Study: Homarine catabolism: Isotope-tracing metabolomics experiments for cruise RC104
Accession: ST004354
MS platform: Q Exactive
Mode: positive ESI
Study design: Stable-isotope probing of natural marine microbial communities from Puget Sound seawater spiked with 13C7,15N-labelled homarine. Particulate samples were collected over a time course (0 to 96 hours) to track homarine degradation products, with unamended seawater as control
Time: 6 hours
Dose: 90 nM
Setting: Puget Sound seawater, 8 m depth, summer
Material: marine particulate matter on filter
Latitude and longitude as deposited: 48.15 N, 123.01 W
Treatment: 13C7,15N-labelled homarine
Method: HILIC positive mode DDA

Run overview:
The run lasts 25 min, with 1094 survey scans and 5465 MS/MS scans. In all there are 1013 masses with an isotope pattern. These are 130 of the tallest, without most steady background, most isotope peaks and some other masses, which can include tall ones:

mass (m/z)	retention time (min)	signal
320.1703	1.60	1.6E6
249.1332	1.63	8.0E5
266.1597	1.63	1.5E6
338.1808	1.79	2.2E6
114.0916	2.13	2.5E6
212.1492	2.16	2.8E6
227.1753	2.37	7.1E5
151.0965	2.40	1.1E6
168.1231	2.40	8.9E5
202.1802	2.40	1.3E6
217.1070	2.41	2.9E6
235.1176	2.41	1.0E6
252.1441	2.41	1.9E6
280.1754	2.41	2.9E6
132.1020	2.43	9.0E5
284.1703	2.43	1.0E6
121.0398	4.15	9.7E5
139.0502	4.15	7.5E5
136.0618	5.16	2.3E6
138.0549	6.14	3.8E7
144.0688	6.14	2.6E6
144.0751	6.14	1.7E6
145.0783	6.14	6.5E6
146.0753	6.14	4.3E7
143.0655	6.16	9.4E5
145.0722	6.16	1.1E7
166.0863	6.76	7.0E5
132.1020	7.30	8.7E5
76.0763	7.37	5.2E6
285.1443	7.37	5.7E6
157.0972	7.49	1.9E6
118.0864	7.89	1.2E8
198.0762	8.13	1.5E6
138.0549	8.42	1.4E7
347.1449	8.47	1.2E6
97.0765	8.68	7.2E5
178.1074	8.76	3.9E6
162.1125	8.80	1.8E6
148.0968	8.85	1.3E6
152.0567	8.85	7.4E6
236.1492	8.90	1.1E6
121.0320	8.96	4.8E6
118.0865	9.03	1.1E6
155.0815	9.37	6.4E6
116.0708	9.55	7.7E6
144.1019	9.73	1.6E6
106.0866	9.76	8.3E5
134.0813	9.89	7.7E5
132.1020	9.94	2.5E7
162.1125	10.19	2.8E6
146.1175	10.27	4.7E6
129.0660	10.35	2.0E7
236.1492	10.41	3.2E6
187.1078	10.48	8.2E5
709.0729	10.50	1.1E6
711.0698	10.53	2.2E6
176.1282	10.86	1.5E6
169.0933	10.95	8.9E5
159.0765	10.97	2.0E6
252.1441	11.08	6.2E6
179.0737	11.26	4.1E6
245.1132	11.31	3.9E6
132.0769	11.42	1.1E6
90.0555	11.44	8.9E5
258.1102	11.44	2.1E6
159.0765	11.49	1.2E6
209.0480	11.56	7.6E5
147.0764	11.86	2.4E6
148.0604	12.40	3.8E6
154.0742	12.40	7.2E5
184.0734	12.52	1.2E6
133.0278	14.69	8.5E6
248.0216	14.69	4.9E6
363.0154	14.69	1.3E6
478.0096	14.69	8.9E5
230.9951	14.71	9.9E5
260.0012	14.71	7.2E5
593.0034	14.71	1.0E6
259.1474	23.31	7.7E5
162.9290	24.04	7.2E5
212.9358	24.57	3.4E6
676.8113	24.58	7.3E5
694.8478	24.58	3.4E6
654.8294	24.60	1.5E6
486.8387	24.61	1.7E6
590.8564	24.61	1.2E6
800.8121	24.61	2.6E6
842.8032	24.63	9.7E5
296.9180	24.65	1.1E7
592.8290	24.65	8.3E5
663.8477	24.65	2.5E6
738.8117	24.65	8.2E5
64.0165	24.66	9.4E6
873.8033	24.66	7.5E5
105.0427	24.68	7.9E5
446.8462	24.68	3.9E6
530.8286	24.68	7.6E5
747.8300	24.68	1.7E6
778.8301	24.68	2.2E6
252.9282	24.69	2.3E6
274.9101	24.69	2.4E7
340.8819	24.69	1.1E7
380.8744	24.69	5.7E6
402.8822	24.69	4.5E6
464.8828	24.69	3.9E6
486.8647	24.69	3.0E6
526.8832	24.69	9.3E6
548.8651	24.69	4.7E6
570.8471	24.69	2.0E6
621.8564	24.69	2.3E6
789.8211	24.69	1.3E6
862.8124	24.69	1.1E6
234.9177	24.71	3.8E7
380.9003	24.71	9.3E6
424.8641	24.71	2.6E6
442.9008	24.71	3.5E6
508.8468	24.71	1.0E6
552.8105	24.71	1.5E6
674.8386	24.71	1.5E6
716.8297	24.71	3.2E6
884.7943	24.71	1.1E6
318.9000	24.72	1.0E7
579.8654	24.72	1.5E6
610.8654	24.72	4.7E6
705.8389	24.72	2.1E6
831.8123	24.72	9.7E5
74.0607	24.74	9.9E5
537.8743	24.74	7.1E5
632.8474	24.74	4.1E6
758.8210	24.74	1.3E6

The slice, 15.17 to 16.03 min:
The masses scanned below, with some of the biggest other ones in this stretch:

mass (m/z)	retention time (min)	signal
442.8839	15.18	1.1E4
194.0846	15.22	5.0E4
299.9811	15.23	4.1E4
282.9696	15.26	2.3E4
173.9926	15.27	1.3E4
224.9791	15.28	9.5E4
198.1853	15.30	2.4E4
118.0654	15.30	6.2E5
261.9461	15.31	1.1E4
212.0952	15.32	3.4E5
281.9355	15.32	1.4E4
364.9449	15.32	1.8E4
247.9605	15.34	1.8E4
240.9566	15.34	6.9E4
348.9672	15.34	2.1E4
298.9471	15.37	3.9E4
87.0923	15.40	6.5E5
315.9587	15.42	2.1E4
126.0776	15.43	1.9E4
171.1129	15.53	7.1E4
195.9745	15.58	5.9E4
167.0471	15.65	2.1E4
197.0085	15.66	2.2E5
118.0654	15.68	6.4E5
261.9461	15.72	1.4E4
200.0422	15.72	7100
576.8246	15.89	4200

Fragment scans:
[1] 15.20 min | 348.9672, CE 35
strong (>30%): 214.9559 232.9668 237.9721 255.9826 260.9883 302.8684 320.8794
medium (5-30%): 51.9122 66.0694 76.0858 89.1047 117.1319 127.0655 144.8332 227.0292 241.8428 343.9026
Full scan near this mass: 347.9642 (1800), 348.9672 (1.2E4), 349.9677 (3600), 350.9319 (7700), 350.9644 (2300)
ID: Likely inorganic or metal-containing ion.

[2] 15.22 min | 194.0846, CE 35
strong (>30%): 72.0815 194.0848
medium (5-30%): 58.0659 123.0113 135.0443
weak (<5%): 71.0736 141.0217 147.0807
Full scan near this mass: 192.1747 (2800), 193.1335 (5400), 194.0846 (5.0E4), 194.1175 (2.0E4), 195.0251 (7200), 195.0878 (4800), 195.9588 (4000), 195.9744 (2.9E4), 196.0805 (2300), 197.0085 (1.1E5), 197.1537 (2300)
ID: Tentative composition C7H16NO3S+.
Annotated peaks: 194.0848: precursor; 123.0113: C3H7O3S+ (C4H9N lost); 72.0815: C4H10N+ (C3H6O3S lost); 58.0659: C3H8N+ (C4H8O3S lost)

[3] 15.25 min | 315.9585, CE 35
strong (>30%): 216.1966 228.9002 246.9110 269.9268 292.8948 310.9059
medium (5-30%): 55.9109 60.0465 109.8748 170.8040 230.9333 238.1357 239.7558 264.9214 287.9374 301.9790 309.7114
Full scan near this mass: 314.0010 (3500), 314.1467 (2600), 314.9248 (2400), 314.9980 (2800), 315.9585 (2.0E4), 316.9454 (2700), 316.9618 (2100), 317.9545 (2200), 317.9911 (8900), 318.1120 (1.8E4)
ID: Likely inorganic or metal-containing ion.

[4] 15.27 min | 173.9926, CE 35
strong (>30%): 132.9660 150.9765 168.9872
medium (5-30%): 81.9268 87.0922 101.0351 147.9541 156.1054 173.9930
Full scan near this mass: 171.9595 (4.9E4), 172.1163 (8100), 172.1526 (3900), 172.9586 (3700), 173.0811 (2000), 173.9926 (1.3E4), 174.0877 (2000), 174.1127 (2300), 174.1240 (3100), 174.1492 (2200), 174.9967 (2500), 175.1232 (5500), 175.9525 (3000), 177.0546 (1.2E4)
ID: Likely inorganic or metal-containing ion.

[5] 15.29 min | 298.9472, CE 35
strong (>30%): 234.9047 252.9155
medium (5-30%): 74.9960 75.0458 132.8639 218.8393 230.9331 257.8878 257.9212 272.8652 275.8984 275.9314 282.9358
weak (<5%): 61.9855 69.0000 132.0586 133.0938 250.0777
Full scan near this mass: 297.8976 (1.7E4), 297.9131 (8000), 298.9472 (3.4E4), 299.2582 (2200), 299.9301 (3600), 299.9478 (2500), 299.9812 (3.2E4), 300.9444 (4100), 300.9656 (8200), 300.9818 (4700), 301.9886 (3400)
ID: Likely inorganic or metal-containing ion.

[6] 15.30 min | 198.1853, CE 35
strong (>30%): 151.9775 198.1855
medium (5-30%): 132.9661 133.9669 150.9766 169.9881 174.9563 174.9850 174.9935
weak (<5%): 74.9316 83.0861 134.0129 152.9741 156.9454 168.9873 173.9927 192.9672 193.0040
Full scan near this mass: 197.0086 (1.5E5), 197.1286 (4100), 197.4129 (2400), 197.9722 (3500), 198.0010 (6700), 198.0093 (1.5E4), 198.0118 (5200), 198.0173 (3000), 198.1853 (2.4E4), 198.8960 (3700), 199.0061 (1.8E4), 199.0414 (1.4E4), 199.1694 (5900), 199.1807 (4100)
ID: Likely inorganic or metal-containing ion. The spectrum may be mixed.

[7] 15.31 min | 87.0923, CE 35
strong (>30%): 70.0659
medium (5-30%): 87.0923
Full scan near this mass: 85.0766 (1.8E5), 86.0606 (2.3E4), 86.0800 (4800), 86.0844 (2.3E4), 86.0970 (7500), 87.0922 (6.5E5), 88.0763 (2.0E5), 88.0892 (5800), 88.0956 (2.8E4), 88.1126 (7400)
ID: Ion C4H11N2+, likely [M+H]+ of C4H10N2; structure open.
Annotated peaks: 87.0923: precursor; 70.0659: C4H8N+ (NH3 lost)
Possible structures for C4H10N2 [M+H]+ (probability): 0.11 2-methylprop-1-ene-1,1-diamine, CC(C)=C(N)N; 0.04 1-imino-2-methylpropan-2-amine, CC(C)(N)C=N; 0.04 but-3-ene-1,1-diamine, C=CCC(N)N; 0.04 2-(methylideneamino)propan-2-amine, C=NC(C)(C)N; 0.03 pyrrolidin-3-amine, NC1CCNC1; 0.74 something else

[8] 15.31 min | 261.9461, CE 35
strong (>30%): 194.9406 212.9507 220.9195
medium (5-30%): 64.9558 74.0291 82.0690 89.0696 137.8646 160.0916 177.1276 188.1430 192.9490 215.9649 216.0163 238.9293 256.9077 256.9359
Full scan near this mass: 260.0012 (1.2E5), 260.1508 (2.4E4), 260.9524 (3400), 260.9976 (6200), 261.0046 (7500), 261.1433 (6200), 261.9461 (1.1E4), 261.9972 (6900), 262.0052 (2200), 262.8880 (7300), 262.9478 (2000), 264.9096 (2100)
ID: Likely inorganic or metal-containing ion.

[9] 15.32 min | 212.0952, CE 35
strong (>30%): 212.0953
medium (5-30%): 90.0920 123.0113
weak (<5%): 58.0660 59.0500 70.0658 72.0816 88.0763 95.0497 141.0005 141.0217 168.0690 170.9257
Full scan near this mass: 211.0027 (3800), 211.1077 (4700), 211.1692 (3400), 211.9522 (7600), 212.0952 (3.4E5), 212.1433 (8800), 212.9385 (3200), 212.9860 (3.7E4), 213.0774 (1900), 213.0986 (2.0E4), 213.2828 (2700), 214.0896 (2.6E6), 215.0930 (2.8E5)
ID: Ion formula C7H18NO4S+; adduct and structure open. Class: Organic sulfonic acids and derivatives.
Annotated peaks: 212.0953: precursor; 168.0690: C5H14NO3S+ (C2H4O lost); 141.0217: C3H9O4S+ (C4H9N lost); 123.0113: C3H7O3S+ (C4H11NO lost); 95.0497: C6H7O+; 90.0920: C4H12NO+ (C3H6O3S lost); 88.0763: C4H10NO+ (C3H8O3S lost); 72.0816: C4H10N+ (C3H8O4S lost); 70.0658: C4H8N+; 59.0500: C3H7O+ (C4H11NO3S lost); 58.0660: C3H8N+ (C4H10O4S lost)

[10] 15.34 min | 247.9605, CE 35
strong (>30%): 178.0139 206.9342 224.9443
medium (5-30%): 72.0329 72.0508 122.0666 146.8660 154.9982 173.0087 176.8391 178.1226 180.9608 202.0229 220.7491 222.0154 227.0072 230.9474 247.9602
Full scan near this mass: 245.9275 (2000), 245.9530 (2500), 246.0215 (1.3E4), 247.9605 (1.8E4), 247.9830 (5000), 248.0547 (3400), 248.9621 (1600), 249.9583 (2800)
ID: Likely inorganic or metal-containing ion. A better scan would help confirm this.

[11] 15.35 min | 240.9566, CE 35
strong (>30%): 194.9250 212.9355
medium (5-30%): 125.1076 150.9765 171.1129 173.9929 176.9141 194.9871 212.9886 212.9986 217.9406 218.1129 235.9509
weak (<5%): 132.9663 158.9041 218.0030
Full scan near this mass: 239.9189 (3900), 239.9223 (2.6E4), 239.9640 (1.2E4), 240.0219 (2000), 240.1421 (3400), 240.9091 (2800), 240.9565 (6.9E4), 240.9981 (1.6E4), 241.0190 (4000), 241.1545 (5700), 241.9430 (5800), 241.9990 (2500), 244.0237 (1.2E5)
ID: Likely inorganic or metal-containing ion.

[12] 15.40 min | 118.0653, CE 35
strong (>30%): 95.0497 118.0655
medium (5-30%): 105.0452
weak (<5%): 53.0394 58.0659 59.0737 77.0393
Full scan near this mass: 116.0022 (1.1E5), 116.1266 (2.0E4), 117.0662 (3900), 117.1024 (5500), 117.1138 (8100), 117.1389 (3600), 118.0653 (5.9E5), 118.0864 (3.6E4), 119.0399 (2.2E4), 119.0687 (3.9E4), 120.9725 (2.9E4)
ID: Tentative composition C8H8N+.

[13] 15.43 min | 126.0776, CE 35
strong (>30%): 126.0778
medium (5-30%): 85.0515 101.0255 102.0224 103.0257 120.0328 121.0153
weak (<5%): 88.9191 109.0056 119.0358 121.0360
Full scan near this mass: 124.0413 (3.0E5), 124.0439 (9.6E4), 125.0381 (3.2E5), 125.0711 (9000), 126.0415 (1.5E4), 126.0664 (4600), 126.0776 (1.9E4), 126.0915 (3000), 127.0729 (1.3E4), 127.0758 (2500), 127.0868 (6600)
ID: Ion formula C4H8N5+; adduct and structure open. The spectrum may be mixed.

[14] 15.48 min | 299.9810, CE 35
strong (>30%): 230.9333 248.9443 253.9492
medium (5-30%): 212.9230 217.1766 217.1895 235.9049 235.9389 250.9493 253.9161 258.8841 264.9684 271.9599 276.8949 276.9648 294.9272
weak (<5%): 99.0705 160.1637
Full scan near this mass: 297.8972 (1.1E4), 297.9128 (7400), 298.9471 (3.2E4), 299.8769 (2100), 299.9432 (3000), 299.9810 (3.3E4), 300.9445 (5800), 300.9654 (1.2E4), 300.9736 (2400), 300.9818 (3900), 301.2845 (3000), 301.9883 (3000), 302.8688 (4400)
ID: Likely inorganic or metal-containing ion.

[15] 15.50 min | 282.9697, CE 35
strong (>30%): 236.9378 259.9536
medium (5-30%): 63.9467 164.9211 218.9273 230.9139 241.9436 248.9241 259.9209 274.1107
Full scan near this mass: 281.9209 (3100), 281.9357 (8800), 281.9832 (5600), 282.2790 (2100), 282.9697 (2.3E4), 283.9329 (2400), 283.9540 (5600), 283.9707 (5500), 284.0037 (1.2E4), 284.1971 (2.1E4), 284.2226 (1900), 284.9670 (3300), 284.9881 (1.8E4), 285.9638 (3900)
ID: Likely inorganic or metal-containing ion.

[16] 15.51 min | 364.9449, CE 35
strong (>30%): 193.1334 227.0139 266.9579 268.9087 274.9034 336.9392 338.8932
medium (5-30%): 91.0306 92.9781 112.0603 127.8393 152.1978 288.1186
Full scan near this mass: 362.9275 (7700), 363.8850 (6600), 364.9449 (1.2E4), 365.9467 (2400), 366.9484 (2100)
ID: Likely inorganic or metal-containing ion. A better scan would help confirm this.

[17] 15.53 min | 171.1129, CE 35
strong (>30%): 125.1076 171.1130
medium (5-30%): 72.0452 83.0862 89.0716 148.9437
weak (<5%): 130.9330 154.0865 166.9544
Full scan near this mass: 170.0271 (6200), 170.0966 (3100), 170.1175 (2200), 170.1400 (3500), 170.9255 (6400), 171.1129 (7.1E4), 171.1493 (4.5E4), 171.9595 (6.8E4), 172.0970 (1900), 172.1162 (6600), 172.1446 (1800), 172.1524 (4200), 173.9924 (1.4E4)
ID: Ion C8H15N2O2+, likely [M+H]+ of C8H14N2O2; structure open. Class: Carboxylic acids and derivatives.
Annotated peaks: 171.1130: precursor; 154.0865: C8H12NO2+ (NH3 lost); 125.1076: C7H13N2+ (CH2O2 lost); 89.0716: C3H9N2O+ (C5H6O lost); 83.0862: C6H11+ (C2H4N2O2 lost); 72.0452: C3H6NO+ (C5H9NO lost)

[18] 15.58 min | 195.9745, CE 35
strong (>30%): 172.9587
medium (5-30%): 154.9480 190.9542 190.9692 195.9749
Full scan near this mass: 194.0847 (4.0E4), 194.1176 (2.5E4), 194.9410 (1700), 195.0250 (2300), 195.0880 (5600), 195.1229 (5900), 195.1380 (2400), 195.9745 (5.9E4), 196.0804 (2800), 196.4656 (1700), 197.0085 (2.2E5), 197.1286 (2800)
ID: Likely inorganic or metal-containing ion.

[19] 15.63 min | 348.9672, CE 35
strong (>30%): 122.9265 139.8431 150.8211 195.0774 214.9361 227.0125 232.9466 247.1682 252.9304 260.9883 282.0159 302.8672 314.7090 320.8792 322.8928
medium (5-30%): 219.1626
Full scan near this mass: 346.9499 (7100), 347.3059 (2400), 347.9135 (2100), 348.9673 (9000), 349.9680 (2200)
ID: Likely inorganic or metal-containing ion.

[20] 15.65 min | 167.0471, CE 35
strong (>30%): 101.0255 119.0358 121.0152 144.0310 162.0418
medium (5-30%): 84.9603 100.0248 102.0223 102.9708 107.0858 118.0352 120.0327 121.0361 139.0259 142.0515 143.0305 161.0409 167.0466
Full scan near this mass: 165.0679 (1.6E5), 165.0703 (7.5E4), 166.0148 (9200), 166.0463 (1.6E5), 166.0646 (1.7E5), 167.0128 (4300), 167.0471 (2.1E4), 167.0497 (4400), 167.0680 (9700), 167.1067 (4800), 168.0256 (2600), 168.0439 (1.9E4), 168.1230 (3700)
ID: Formula: undetermined. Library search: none. The spectrum may be mixed.

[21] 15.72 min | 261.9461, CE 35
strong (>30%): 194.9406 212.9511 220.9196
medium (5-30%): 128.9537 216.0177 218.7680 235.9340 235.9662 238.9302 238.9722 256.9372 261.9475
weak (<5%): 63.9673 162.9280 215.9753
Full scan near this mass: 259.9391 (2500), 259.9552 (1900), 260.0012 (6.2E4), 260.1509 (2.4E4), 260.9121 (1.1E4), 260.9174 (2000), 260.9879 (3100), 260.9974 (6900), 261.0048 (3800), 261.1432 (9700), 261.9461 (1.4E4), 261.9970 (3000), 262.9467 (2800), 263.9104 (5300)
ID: Likely inorganic or metal-containing ion.

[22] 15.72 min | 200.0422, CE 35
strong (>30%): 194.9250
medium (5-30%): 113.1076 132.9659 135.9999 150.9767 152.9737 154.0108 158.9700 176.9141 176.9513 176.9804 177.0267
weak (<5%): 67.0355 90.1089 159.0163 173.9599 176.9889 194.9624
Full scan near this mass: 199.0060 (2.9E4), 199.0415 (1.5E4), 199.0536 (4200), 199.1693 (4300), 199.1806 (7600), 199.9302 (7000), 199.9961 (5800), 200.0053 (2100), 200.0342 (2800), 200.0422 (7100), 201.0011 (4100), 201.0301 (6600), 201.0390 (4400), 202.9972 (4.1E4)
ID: Likely inorganic or metal-containing ion. The spectrum may be mixed.

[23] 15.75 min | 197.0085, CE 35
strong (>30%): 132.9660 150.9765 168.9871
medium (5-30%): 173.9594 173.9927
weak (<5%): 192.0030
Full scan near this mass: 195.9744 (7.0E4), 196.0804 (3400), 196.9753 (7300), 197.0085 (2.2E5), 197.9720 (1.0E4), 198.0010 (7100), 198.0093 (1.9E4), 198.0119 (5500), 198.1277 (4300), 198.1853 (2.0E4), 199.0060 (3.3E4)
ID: Likely inorganic or metal-containing ion.

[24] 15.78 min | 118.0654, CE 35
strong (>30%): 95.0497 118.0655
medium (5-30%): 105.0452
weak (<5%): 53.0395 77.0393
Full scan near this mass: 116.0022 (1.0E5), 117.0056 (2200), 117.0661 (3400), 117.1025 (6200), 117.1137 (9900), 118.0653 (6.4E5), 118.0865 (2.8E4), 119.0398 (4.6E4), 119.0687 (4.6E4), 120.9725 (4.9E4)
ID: Tentative composition C8H8N+.

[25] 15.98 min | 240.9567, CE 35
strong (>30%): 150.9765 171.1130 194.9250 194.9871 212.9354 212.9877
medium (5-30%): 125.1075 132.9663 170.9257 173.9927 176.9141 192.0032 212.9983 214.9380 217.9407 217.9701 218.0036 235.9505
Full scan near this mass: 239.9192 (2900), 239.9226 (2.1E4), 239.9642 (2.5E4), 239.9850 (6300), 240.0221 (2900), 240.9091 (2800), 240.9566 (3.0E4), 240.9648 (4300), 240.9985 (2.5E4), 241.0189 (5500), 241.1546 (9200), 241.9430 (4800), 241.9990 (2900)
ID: Likely inorganic or metal-containing ion. The spectrum may be mixed.

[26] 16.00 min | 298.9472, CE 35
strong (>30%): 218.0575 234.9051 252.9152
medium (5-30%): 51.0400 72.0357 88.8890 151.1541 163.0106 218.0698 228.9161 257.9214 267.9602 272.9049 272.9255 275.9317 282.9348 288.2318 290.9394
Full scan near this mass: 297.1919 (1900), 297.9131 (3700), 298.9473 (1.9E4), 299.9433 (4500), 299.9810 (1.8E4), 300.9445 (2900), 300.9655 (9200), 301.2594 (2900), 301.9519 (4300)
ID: Likely inorganic or metal-containing ion.

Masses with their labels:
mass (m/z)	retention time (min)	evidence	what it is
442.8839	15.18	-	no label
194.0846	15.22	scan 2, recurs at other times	tentatively C7H16NO3S+ (perhaps background, or a peak's tail)
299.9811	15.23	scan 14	probably an inorganic or metal-containing ion
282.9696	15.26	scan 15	probably an inorganic or metal-containing ion
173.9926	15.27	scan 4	probably an inorganic or metal-containing ion
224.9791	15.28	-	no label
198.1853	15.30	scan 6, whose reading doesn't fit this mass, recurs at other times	no label (perhaps background, or a peak's tail)
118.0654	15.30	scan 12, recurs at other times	tentatively C8H8N+ (perhaps background, or a peak's tail)
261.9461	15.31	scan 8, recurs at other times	probably an inorganic or metal-containing ion (perhaps background, or a peak's tail)
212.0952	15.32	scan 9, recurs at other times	C7H18NO4S+ (perhaps background, or a peak's tail)
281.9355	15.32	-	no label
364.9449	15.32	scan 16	probably an inorganic or metal-containing ion
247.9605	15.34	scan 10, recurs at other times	probably an inorganic or metal-containing ion (perhaps background, or a peak's tail)
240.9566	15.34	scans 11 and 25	probably an inorganic or metal-containing ion
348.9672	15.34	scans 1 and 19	probably an inorganic or metal-containing ion
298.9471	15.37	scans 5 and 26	probably an inorganic or metal-containing ion
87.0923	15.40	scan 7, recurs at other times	probably C4H10N2 [M+H]+ (perhaps background, or a peak's tail)
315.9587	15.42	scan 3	probably an inorganic or metal-containing ion
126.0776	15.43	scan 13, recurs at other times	probably C4H8N5+ (the spectrum may be mixed) (perhaps background, or a peak's tail)
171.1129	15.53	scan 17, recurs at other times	probably C8H14N2O2 [M+H]+ (perhaps background, or a peak's tail)
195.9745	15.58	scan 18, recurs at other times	probably an inorganic or metal-containing ion (perhaps background, or a peak's tail)
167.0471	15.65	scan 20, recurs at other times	no label (perhaps background, or a peak's tail)
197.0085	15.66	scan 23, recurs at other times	probably an inorganic or metal-containing ion (perhaps background, or a peak's tail)
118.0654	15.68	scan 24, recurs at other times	tentatively C8H8N+ (perhaps background, or a peak's tail)
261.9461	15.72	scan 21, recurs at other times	probably an inorganic or metal-containing ion (perhaps background, or a peak's tail)
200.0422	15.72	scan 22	probably an inorganic or metal-containing ion
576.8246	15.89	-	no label